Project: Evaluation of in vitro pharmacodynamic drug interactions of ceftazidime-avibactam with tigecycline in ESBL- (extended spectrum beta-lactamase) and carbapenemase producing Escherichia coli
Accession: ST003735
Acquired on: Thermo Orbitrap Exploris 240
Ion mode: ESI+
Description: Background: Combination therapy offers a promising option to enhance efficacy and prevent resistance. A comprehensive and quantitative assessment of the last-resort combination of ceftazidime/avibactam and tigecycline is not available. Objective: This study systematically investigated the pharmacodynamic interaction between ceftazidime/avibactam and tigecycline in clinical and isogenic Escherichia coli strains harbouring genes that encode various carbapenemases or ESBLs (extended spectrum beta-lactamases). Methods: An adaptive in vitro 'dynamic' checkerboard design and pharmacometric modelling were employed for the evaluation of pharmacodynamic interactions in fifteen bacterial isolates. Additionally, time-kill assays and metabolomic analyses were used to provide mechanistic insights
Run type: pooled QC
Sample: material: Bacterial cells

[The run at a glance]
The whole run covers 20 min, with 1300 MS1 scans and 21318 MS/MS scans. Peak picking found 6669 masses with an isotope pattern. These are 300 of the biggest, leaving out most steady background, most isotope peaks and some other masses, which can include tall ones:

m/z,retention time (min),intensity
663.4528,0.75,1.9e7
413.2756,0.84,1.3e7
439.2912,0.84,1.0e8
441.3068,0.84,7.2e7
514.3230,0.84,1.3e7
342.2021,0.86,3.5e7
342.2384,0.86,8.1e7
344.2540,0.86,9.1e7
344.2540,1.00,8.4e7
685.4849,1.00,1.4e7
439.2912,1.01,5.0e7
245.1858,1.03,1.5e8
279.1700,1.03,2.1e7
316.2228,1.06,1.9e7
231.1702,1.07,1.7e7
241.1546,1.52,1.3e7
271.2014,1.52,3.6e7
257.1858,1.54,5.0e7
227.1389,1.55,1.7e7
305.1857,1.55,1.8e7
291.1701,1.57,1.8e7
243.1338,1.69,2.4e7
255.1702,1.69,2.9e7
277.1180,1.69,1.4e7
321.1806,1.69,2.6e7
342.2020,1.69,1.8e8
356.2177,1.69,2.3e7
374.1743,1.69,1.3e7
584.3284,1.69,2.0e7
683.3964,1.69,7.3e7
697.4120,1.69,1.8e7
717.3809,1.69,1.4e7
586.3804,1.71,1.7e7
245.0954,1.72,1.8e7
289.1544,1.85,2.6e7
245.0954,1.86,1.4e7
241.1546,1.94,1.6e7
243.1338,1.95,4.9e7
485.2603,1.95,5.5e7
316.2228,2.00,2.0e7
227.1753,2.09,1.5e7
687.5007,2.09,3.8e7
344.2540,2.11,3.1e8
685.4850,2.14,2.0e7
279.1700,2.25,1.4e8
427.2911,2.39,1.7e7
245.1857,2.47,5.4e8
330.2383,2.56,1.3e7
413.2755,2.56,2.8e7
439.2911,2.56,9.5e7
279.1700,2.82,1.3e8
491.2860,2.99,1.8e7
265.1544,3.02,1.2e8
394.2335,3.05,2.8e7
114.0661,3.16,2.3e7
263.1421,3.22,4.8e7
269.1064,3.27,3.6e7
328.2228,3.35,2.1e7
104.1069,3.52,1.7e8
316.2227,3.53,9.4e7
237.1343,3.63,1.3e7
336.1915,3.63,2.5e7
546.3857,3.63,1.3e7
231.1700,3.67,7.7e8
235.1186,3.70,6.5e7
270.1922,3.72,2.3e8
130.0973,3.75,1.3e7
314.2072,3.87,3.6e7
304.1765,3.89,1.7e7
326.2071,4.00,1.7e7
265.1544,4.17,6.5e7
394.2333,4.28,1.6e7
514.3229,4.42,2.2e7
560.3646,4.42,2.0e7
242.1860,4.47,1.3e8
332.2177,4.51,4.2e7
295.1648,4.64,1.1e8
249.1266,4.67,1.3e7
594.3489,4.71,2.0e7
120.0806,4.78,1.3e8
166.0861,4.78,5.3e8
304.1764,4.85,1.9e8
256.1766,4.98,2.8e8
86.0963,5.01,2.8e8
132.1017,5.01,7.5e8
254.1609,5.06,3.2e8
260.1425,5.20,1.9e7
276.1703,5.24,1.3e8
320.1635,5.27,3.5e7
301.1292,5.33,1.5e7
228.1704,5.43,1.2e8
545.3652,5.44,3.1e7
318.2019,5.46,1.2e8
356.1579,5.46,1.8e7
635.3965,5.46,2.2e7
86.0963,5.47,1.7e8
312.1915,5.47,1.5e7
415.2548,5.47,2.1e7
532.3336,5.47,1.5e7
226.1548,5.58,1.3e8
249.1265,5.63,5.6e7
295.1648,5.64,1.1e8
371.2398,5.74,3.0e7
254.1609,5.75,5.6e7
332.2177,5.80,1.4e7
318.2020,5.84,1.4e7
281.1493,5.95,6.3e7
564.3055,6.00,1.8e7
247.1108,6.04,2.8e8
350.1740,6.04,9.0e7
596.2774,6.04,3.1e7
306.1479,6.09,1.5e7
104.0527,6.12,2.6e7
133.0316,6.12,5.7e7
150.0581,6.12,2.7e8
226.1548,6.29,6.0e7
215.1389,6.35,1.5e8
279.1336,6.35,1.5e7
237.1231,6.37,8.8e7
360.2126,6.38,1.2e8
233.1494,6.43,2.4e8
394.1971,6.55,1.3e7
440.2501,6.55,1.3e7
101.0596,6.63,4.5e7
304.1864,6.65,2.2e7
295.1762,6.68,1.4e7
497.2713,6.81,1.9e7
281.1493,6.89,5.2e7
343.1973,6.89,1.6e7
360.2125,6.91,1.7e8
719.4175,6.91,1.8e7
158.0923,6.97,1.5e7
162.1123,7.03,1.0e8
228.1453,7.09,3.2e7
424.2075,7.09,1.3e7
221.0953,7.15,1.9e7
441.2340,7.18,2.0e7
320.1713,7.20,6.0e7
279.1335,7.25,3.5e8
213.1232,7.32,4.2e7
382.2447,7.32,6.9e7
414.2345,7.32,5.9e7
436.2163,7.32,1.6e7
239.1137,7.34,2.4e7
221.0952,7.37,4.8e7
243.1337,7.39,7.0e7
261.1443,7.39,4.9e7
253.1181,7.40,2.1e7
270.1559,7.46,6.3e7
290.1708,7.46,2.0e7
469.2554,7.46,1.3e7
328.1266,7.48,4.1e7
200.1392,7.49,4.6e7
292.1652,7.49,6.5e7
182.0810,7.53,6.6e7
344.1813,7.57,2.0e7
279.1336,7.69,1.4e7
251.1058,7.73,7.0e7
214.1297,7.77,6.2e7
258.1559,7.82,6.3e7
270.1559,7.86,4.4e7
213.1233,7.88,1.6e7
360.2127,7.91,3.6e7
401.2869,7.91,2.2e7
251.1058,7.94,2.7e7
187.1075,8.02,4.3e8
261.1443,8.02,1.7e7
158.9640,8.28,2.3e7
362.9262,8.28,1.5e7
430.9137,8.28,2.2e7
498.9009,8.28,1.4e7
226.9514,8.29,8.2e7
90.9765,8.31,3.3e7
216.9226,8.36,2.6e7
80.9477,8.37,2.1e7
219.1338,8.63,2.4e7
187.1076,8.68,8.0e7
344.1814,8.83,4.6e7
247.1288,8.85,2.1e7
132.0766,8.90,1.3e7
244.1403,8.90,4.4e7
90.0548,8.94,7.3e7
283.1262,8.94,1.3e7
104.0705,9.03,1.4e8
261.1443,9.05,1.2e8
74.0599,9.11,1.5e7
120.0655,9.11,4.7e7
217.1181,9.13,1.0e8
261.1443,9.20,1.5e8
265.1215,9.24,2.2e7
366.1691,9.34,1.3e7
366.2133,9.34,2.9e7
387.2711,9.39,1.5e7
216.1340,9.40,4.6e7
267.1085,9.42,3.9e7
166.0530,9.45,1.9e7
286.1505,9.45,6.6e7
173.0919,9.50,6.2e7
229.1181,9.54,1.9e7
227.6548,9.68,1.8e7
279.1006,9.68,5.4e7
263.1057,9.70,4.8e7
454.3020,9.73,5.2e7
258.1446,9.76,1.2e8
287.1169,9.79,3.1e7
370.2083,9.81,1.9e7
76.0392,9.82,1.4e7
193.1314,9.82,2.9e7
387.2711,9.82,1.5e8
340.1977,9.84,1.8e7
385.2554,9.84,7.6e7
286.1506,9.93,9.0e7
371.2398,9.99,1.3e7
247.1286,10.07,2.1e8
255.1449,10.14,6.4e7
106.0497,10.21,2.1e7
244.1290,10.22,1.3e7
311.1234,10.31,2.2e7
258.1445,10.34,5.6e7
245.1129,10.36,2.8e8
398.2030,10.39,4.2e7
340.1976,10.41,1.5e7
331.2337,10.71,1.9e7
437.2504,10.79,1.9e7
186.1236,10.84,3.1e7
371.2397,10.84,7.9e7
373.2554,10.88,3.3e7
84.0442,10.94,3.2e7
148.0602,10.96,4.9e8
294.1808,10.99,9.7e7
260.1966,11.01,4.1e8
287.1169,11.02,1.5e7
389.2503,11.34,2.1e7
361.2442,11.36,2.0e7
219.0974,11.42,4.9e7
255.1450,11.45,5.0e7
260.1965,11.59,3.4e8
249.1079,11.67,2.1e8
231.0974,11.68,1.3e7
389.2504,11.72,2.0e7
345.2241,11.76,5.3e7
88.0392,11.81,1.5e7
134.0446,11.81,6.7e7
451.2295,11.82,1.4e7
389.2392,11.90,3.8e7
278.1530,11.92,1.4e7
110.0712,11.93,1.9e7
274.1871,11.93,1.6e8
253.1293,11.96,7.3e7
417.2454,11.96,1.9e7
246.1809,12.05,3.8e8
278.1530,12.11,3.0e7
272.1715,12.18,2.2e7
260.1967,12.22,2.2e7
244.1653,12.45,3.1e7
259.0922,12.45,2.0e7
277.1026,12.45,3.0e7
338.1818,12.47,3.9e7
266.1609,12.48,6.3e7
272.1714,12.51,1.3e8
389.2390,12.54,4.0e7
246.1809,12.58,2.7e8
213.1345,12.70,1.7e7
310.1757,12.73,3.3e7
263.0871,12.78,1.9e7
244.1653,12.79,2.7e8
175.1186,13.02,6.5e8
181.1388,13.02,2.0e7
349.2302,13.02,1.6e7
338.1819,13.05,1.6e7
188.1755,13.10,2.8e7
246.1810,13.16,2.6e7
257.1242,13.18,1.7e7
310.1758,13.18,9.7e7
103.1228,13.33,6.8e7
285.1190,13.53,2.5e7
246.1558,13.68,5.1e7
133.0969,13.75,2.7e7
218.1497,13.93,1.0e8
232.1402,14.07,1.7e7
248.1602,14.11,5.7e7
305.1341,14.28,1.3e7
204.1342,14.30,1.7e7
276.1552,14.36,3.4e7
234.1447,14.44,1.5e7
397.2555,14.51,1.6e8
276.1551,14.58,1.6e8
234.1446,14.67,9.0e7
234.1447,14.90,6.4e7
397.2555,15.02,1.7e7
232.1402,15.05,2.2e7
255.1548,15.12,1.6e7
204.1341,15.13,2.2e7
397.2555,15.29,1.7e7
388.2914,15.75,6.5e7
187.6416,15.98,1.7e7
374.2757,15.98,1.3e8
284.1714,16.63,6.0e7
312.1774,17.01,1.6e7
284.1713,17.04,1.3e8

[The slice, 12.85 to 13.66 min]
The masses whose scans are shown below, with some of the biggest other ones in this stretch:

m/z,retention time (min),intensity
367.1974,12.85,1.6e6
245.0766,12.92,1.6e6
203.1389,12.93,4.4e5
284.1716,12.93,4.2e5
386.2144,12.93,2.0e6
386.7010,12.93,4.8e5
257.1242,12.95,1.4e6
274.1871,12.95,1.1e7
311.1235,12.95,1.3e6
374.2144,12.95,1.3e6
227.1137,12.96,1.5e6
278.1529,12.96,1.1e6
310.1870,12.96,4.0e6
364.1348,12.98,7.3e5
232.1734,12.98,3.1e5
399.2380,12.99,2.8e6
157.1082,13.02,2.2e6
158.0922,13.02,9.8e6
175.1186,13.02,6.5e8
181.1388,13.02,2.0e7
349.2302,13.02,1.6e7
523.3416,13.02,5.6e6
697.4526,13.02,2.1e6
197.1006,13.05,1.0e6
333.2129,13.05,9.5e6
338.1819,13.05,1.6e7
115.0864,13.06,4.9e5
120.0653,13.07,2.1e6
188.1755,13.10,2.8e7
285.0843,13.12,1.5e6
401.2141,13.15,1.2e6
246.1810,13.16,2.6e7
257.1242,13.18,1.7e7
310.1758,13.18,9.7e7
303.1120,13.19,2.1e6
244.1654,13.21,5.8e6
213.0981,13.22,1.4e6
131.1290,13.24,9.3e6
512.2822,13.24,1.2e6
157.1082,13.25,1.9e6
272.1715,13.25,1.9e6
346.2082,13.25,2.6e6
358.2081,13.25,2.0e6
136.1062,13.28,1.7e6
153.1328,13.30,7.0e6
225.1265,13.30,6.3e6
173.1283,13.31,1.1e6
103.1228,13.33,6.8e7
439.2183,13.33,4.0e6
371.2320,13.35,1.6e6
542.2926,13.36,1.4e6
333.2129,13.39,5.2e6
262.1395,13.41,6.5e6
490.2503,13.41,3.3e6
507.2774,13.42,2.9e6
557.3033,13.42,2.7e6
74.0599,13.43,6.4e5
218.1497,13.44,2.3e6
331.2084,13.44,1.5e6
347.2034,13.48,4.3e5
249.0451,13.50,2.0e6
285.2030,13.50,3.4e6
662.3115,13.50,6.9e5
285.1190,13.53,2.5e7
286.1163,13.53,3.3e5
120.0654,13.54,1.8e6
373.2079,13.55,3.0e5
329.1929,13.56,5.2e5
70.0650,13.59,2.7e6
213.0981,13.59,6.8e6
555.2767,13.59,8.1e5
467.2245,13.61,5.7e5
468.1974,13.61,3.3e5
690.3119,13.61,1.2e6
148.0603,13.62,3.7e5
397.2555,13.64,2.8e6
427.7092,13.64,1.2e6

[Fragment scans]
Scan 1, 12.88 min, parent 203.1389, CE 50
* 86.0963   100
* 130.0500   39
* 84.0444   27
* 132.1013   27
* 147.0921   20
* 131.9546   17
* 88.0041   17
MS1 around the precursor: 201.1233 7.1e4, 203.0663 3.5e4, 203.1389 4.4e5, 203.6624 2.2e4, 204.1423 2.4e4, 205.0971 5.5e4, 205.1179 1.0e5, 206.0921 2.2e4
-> Ion C9H19N2O3+, likely [M+H]+ of C9H18N2O3; structure open. Class: Carboxylic acids and derivatives.
Peaks:
  132.1013: C6H14NO2+
  130.0500: C5H8NO3+
  86.0963: C5H12N+
  84.0444: C4H6NO+

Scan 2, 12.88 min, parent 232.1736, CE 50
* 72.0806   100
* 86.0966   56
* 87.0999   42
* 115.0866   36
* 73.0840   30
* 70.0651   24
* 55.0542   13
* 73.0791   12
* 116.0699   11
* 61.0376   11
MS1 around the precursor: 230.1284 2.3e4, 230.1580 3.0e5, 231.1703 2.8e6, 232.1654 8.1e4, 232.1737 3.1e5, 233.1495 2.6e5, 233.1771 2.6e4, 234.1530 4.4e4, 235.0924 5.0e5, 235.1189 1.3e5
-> Tentatively ValylIsoleucine, CCC(C)C(NC(=O)C(N)C(C)C)C(=O)O or a related isomer (C11H22N2O3, [M+H]+). What was isolated is the M+1 isotope of that ion.

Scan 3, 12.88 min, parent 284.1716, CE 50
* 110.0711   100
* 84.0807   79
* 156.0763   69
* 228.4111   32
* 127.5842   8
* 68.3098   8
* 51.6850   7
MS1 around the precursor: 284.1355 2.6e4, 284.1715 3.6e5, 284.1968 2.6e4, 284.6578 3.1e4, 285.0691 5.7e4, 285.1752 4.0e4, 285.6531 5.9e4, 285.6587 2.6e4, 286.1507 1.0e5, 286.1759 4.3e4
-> Likely lysylhistidine, NCCCCC(N)C(=O)NC(Cc1cnc[nH]1)C(=O)O or a close isomer (C12H21N5O3, [M+H]+). Class: Carboxylic acids and derivatives.
Peaks:
  156.0763: C6H10N3O2+
  110.0711: C5H8N3+
  84.0807: C5H10N+

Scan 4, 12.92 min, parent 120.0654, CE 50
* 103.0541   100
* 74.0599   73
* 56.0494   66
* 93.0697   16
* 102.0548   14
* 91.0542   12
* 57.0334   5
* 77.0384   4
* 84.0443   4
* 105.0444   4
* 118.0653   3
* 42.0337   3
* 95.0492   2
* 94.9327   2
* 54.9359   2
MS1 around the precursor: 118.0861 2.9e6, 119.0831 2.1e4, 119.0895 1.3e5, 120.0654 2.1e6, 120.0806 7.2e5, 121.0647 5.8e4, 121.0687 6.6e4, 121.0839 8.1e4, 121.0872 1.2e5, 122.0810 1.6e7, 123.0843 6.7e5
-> Ion formula C4H10NO3+; adduct and structure open.
Peaks:
  102.0548: C4H8NO2+
  84.0443: C4H6NO+
  74.0599: C3H8NO+
  57.0334: C3H5O+
  56.0494: C3H6N+

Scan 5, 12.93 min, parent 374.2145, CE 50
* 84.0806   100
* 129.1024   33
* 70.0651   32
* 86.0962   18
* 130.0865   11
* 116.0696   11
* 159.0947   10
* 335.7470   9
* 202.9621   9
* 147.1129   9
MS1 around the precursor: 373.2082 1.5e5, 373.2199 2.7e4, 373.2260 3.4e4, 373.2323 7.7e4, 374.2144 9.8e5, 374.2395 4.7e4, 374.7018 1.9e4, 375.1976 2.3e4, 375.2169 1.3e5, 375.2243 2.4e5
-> Ion C14H28N7O5+, likely [M+H]+ of C14H27N7O5; structure open. A better scan would help confirm this.
Peaks:
  147.1129: C6H15N2O2+
  130.0865: C6H12NO2+
  129.1024: C6H13N2O+
  86.0962: C5H12N+
  84.0806: C5H10N+
  70.0651: C4H8N+

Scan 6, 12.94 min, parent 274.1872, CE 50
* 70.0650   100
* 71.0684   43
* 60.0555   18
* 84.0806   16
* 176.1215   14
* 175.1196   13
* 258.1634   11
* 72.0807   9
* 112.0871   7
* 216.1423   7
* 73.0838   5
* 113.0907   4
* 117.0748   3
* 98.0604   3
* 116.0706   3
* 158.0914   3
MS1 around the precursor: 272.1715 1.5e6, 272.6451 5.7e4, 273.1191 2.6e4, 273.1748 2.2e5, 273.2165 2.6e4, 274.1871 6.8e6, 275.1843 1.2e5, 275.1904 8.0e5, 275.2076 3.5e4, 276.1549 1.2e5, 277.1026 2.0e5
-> Ion C11H24N5O3+, likely [M+H]+ of C11H23N5O3; structure open.
Peaks:
  175.1196: C6H15N4O2+
  112.0871: C5H10N3+
  84.0806: C5H10N+
  72.0807: C4H10N+
  70.0650: C4H8N+

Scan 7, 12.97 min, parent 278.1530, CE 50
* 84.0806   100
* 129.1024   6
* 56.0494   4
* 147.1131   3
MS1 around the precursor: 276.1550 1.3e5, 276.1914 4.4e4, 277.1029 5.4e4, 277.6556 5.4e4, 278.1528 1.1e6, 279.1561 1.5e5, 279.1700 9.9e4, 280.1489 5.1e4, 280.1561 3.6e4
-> Tentatively Lys-Met, CSCCC(NC(=O)C(N)CCCCN)C(=O)O or a related isomer (C11H23N3O3S, [M+H]+).
Peaks:
  129.1024: C6H13N2O+
  84.0806: C5H10N+
  56.0494: C3H6N+
Structure candidates for C11H23N3O3S [M+H]+, most likely first:
  Lys-Met, CSCCC(NC(=O)C(N)CCCCN)C(=O)O, p=0.34
  methionyllysine, CSCCC(N)C(=O)NC(CCCCN)C(=O)O, p=0.05
  other, p=0.61

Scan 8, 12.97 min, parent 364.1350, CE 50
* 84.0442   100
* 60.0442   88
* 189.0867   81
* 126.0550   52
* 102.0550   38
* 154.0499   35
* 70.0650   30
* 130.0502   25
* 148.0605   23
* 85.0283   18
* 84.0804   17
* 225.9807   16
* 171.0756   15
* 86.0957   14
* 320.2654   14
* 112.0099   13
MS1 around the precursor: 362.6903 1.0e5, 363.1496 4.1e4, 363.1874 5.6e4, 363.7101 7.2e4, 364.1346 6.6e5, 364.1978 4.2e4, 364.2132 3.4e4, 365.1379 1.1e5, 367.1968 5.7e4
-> Tentatively Ser-Glu-Glu, NC(CO)C(=O)NC(CCC(=O)O)C(=O)NC(CCC(=O)O)C(=O)O or a related isomer (C13H21N3O9, [M+H]+).
Peaks:
  189.0867: C7H13N2O4+
  171.0756: C7H11N2O3+
  154.0499: C7H8NO3+
  148.0605: C5H10NO4+
  130.0502: C5H8NO3+
  126.0550: C6H8NO2+
  102.0550: C4H8NO2+
  86.0957: C5H12N+
  85.0283: C4H5O2+
  84.0804: C5H10N+
  84.0442: C4H6NO+
  70.0650: C4H8N+
  60.0442: C2H6NO+

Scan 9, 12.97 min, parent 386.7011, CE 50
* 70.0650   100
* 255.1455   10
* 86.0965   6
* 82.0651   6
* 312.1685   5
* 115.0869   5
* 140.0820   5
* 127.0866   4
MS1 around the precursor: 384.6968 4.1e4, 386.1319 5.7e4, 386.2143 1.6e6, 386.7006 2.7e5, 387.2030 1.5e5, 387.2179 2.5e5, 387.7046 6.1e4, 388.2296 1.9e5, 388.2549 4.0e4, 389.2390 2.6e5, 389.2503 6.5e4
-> Low-mass fragments fit 115.0869 C5H11N2O+, 86.0965 C5H12N+, 82.0651 C5H8N+, 70.0650 C4H8N+. Commonly read as 70.0650 (proline immonium), though other structures fit. The spectrum may be mixed.

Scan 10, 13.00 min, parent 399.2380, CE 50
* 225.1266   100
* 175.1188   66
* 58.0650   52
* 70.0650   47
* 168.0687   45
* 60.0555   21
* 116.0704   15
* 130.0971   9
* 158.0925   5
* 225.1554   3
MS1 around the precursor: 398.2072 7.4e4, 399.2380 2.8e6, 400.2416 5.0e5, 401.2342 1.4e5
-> Low-mass fragments fit 158.0925 C6H12N3O2+, 130.0971 C5H12N3O+, 116.0704 C5H10NO2+, 70.0650 C4H8N+, 58.0650 C3H8N+. Commonly read as 70.0650 (proline immonium), though other structures fit.

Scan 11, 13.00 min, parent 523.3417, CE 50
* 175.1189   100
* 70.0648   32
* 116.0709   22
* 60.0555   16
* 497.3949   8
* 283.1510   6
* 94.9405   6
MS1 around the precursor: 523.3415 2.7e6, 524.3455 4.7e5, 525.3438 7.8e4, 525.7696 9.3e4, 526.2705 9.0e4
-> Low-mass fragments fit 116.0709 C5H10NO2+, 70.0648 C4H8N+. Commonly read as 70.0648 (proline immonium), though other structures fit.

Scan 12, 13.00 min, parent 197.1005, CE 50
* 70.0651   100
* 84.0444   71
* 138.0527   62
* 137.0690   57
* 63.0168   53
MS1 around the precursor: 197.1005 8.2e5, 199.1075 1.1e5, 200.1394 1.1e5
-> [M+Na]+ of C6H14N4O2; best candidate, uncertain: Arginine, NC(N)=NCCCC(N)C(=O)O. A better scan would help confirm this.
Peaks:
  138.0527: C5H9NNaO2+
  137.0690: C5H10N2NaO+
  84.0444: C4H6NO+
  70.0651: C4H8N+
Structure candidates for C6H14N4O2 [M+Na]+, most likely first:
  Arginine, NC(N)=NCCCC(N)C(=O)O, p=0.52
  other, p=0.48

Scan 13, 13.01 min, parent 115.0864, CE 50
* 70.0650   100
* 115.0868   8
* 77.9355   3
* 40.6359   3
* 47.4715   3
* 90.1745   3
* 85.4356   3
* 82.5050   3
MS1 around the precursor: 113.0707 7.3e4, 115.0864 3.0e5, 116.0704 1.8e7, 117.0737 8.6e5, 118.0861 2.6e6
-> Ion formula C5H11N2O+; adduct and structure open. Class: Carboxylic acids and derivatives. A better scan would help confirm this.
Peaks:
  115.0868: precursor
  70.0650: C4H8N+

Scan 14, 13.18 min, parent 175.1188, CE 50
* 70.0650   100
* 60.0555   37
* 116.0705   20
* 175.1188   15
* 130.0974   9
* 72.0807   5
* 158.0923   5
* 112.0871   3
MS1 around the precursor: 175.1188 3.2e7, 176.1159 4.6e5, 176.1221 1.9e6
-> Elutes with scan 12, and together they fit one molecule, C6H14N4O2, as [M+Na]+ there and [M+H]+ here. Putatively Arginine (C6H14N4O2, [M+H]+): N=C(N)NCCCC(N)C(=O)O.
Peaks:
  175.1188: precursor
  158.0923: C6H12N3O2+
  130.0974: C5H12N3O+
  116.0705: C5H10NO2+ from *CCCC(N)C(=O)O
  112.0871: C5H10N3+
  72.0807: C4H10N+
  70.0650: C4H8N+

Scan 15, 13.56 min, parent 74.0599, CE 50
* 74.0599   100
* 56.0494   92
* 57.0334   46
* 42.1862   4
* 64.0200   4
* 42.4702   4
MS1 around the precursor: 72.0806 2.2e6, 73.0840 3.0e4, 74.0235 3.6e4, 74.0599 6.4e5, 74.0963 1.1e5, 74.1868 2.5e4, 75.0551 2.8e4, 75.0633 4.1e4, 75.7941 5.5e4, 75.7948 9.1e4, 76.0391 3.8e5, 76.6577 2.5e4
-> Ion formula C3H8NO+; adduct and structure open. May be an in-source fragment.
Peaks:
  74.0599: precursor
  57.0334: C3H5O+
  56.0494: C3H6N+

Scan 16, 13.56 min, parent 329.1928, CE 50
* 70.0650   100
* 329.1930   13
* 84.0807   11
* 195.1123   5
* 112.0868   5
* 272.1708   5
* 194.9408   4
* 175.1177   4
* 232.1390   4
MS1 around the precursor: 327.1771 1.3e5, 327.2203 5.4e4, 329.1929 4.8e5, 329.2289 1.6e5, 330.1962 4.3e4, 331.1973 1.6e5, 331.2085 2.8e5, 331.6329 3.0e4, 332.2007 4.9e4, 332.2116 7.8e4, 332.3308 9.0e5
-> Tentatively Pro-Arg-Gly, NC(N)=NCCCC(NC(=O)C1CCCN1)C(=O)NCC(=O)O or a related isomer (C13H24N6O4, [M+H]+).
Peaks:
  329.1930: precursor
  272.1708: C11H22N5O3+
  195.1123: C10H15N2O2+
  112.0868: C5H10N3+
  84.0807: C5H10N+
  70.0650: C4H8N+

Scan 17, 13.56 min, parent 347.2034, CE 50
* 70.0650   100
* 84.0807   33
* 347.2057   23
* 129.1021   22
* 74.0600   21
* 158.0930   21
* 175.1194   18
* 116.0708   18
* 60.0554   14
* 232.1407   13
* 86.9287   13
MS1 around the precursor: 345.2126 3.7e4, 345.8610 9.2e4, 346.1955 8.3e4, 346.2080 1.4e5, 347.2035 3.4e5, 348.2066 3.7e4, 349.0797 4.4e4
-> Ion C13H27N6O5+, likely [M+H]+ of C13H26N6O5; structure open.
Peaks:
  347.2057: precursor
  232.1407: C8H18N5O3+
  175.1194: C6H15N4O2+
  158.0930: C6H12N3O2+
  129.1021: C6H13N2O+
  116.0708: C5H10NO2+
  84.0807: C5H10N+
  74.0600: C3H8NO+
  70.0650: C4H8N+

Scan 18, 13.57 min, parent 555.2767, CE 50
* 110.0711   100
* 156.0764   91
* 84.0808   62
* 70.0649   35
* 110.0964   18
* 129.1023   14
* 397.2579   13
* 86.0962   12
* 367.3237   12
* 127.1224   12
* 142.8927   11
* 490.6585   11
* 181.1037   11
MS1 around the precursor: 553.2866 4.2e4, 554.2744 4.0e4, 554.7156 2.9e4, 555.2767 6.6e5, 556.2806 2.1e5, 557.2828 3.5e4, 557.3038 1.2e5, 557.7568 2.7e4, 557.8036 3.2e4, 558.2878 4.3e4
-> Low-mass fragments fit 156.0764 C6H10N3O2+, 129.1023 C6H13N2O+, 110.0964 C7H12N+, 110.0711 C5H8N3+, 86.0962 C5H12N+, 84.0808 C5H10N+, 70.0649 C4H8N+. Commonly read as 110.0711 (histidine immonium), 84.0808 (lysine or pipecolate immonium), 70.0649 (proline immonium), though other structures fit. Ranked ion formulas (unconfirmed): C24H39N6O9+ 0.11.

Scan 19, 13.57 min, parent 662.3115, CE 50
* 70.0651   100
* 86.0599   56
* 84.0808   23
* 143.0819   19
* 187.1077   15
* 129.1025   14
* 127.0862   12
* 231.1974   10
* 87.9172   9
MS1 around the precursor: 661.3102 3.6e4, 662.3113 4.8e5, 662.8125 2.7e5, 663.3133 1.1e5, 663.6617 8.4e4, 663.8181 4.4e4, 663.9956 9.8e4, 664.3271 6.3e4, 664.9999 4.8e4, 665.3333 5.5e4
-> Low-mass fragments fit 129.1025 C6H13N2O+, 127.0862 C6H11N2O+, 86.0599 C4H8NO+, 84.0808 C5H10N+, 70.0651 C4H8N+. Commonly read as 84.0808 (lysine or pipecolate immonium), 70.0651 (proline immonium), though other structures fit.

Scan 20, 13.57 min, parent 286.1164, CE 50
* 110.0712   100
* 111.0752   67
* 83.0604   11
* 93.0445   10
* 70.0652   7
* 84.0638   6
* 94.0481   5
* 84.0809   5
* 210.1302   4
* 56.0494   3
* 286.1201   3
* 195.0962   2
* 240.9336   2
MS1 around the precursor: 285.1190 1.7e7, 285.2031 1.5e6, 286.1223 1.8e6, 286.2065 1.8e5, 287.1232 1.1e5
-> Tentatively Thr-Lys, CC(O)C(N)C(=O)NC(CCCCN)C(=O)O or a related isomer (C10H21N3O4, [M+K]+). This ion alone may not settle the call. The spectrum may be mixed.
Peaks:
  110.0712: C5H8N3+
  93.0445: C5H5N2+
  84.0809: C5H10N+
  83.0604: C4H7N2+
  70.0652: C4H8N+

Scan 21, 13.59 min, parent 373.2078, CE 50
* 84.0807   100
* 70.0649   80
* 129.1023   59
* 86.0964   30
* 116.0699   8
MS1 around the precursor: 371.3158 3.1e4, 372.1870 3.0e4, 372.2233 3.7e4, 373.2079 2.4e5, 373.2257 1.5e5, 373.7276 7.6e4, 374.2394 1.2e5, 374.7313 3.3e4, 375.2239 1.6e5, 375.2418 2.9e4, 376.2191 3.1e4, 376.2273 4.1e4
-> Ion formula probably C16H29N4O6+.
Peaks:
  129.1023: C6H13N2O+
  116.0699: C5H10NO2+
  86.0964: C5H12N+
  84.0807: C5H10N+
  70.0649: C4H8N+

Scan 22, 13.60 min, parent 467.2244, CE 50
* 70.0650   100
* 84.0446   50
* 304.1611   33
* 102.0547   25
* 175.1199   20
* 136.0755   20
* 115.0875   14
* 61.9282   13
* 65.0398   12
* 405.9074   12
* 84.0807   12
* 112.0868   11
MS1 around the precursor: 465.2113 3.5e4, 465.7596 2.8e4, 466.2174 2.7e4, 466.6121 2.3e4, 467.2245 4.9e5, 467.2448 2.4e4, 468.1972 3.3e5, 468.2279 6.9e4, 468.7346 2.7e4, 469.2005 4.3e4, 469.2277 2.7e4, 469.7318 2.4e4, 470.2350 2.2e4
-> Tentatively Arg-Glu-Tyr, NC(N)=NCCCC(N)C(=O)NC(CCC(=O)O)C(=O)NC(Cc1ccc(O)cc1)C(=O)O or a related isomer (C20H30N6O7, [M+H]+).
Peaks:
  304.1611: C11H22N5O5+
  136.0755: C8H10NO+
  115.0875: C5H11N2O+
  112.0868: C5H10N3+
  102.0547: C4H8NO2+
  84.0807: C5H10N+
  84.0446: C4H6NO+
  70.0650: C4H8N+
Structure candidates for C20H30N6O7 [M+H]+, most likely first:
  Arg-Glu-Tyr, NC(N)=NCCCC(N)C(=O)NC(CCC(=O)O)C(=O)NC(Cc1ccc(O)cc1)C(=O)O, p=0.23
  Glu-Arg-Tyr, NC(N)=NCCCC(NC(=O)C(N)CCC(=O)O)C(=O)NC(Cc1ccc(O)cc1)C(=O)O, p=0.03
  other, p=0.74

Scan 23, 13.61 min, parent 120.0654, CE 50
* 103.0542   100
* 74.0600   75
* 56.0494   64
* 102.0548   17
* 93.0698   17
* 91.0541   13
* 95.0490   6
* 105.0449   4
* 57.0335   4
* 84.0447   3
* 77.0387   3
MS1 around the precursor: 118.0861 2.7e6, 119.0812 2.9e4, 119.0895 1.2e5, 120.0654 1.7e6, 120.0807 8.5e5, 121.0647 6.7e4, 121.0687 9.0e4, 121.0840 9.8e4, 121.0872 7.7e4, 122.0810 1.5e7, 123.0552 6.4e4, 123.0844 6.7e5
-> Ion formula C4H10NO3+; adduct and structure open.
Peaks:
  102.0548: C4H8NO2+
  74.0600: C3H8NO+
  56.0494: C3H6N+

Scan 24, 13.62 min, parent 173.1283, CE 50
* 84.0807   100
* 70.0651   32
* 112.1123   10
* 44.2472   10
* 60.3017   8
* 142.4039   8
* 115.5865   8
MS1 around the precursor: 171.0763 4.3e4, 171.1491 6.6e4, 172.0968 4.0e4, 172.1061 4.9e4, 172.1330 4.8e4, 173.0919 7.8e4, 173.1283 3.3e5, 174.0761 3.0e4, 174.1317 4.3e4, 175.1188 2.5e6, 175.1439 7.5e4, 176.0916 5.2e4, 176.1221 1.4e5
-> Ion C8H17N2O2+, likely [M+H]+ of C8H16N2O2; structure open.
Peaks:
  112.1123: C7H14N+
  84.0807: C5H10N+
  70.0651: C4H8N+

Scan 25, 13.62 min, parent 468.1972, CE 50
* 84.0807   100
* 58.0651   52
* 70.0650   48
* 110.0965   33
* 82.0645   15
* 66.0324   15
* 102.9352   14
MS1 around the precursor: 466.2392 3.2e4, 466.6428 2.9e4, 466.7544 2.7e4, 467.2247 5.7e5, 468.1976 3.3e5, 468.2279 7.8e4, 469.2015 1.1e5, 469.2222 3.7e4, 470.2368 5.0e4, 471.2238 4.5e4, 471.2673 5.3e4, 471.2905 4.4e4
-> Ranked ion formulas (unconfirmed): C21H30N3O9+ 0.77. If right, neutral C21H29N3O9, [M+H]+. Assuming C21H30N3O9+: assigned product ions: 110.0965 C7H12N+, 84.0807 C5H10N+, 82.0645 C5H8N+, 70.0650 C4H8N+, 58.0651 C3H8N+.

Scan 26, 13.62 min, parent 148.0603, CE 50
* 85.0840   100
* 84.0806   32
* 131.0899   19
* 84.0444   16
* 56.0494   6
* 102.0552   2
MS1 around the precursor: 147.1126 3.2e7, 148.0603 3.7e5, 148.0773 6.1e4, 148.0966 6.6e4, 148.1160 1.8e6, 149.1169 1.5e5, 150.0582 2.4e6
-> Ion formula C5H10NO4+; adduct and structure open. May be an in-source fragment. Much of the strong signal is not assigned to this ion. The spectrum may be mixed.

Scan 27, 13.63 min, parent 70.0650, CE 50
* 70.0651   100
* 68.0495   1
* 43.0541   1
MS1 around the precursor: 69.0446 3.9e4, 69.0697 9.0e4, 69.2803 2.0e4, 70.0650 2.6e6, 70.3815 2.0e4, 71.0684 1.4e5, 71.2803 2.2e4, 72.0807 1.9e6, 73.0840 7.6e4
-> Ion formula C4H8N+; adduct and structure open. May be an in-source fragment.

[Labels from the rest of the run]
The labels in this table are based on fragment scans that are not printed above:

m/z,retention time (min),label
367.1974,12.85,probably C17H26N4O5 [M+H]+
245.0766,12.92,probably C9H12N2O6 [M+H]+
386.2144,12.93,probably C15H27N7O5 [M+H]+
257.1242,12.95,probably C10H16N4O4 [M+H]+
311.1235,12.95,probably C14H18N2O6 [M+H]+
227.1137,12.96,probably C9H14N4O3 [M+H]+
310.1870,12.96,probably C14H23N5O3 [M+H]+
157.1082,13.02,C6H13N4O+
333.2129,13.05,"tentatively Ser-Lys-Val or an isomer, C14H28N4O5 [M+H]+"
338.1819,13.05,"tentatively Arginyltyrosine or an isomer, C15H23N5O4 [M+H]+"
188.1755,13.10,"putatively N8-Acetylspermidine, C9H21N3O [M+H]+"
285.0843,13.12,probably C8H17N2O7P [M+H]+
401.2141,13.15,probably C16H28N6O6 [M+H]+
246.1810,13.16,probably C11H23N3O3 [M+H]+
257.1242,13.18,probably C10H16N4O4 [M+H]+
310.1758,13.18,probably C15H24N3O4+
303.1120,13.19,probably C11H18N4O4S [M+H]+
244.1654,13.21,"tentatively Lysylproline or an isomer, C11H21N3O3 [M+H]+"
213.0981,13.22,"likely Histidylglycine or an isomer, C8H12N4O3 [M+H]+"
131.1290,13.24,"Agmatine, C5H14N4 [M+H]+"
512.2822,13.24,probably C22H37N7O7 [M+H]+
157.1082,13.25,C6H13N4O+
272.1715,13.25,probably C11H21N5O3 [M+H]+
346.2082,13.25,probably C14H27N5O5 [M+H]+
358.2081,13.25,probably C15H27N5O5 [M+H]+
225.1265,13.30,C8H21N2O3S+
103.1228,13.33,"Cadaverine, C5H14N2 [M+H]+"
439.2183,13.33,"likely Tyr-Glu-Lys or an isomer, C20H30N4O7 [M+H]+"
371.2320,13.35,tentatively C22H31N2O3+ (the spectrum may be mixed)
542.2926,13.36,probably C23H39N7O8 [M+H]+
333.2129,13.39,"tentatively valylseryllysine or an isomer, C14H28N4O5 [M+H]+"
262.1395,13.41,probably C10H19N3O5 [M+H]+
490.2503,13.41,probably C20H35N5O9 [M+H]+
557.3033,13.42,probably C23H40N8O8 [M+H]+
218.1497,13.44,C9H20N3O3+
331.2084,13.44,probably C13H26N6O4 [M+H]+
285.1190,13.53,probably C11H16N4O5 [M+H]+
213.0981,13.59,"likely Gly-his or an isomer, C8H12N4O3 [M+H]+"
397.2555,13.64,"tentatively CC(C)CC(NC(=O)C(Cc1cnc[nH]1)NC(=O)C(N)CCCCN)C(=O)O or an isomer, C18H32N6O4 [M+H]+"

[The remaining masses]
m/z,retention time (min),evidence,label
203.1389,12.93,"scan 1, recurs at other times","probably C9H18N2O3 [M+H]+ (perhaps background, or a peak's tail)"
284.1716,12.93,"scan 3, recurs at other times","likely lysylhistidine or an isomer, C12H21N5O3 [M+H]+ (perhaps background, or a peak's tail)"
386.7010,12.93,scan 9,not assigned
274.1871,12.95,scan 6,probably C11H23N5O3 [M+H]+
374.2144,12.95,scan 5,probably C14H27N7O5 [M+H]+
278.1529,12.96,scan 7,"tentatively Lys-Met or an isomer, C11H23N3O3S [M+H]+"
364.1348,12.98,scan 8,"tentatively Ser-Glu-Glu or an isomer, C13H21N3O9 [M+H]+"
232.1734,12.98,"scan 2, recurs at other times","perhaps an isotope peak of C11H23N2O3+ (perhaps background, or a peak's tail)"
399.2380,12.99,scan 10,not assigned
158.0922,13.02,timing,probably [M+H-NH3]+ of the molecule that gives 175.1186 (putatively Arginine)
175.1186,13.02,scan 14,"putatively Arginine, C6H14N4O2 [M+H]+"
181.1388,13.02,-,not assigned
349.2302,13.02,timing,probably [2M+H]+ of the molecule that gives 175.1186 (putatively Arginine)
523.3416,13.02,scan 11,not assigned
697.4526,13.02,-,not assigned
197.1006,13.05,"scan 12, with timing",probably [M+Na]+ of the molecule that gives 175.1186 (putatively Arginine)
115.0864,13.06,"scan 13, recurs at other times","probably C5H11N2O+ (perhaps background, or a peak's tail)"
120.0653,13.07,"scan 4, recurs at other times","C4H10NO3+ (perhaps background, or a peak's tail)"
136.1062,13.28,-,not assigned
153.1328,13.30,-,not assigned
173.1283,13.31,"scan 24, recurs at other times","probably C8H16N2O2 [M+H]+ (perhaps background, or a peak's tail)"
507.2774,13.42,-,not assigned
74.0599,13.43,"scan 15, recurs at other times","C3H8NO+ (perhaps background, or a peak's tail)"
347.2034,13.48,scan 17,probably C13H26N6O5 [M+H]+
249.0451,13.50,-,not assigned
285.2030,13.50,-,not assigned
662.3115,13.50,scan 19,not assigned
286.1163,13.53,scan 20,"tentatively Thr-Lys or an isomer, C10H21N3O4 [M+K]+ (the spectrum may be mixed)"
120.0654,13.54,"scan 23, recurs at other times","C4H10NO3+ (perhaps background, or a peak's tail)"
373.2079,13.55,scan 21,tentatively C16H29N4O6+
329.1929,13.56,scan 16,"tentatively Pro-Arg-Gly or an isomer, C13H24N6O4 [M+H]+"
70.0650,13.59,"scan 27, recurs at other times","probably C4H8N+ (perhaps background, or a peak's tail)"
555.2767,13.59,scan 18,not assigned
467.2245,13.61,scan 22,"tentatively Arg-Glu-Tyr or an isomer, C20H30N6O7 [M+H]+"
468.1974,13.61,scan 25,not assigned
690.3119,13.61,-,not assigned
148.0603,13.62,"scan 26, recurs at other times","probably C5H10NO4+ (the spectrum may be mixed) (perhaps background, or a peak's tail)"
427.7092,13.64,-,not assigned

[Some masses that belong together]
- At 13.02 min, 4 masses probably come from one molecule, putatively Arginine (C6H14N4O2): 175.1186 [M+H]+, 197.1006 [M+Na]+, 349.2302 [2M+H]+ and 158.0922 [M+H-NH3]+.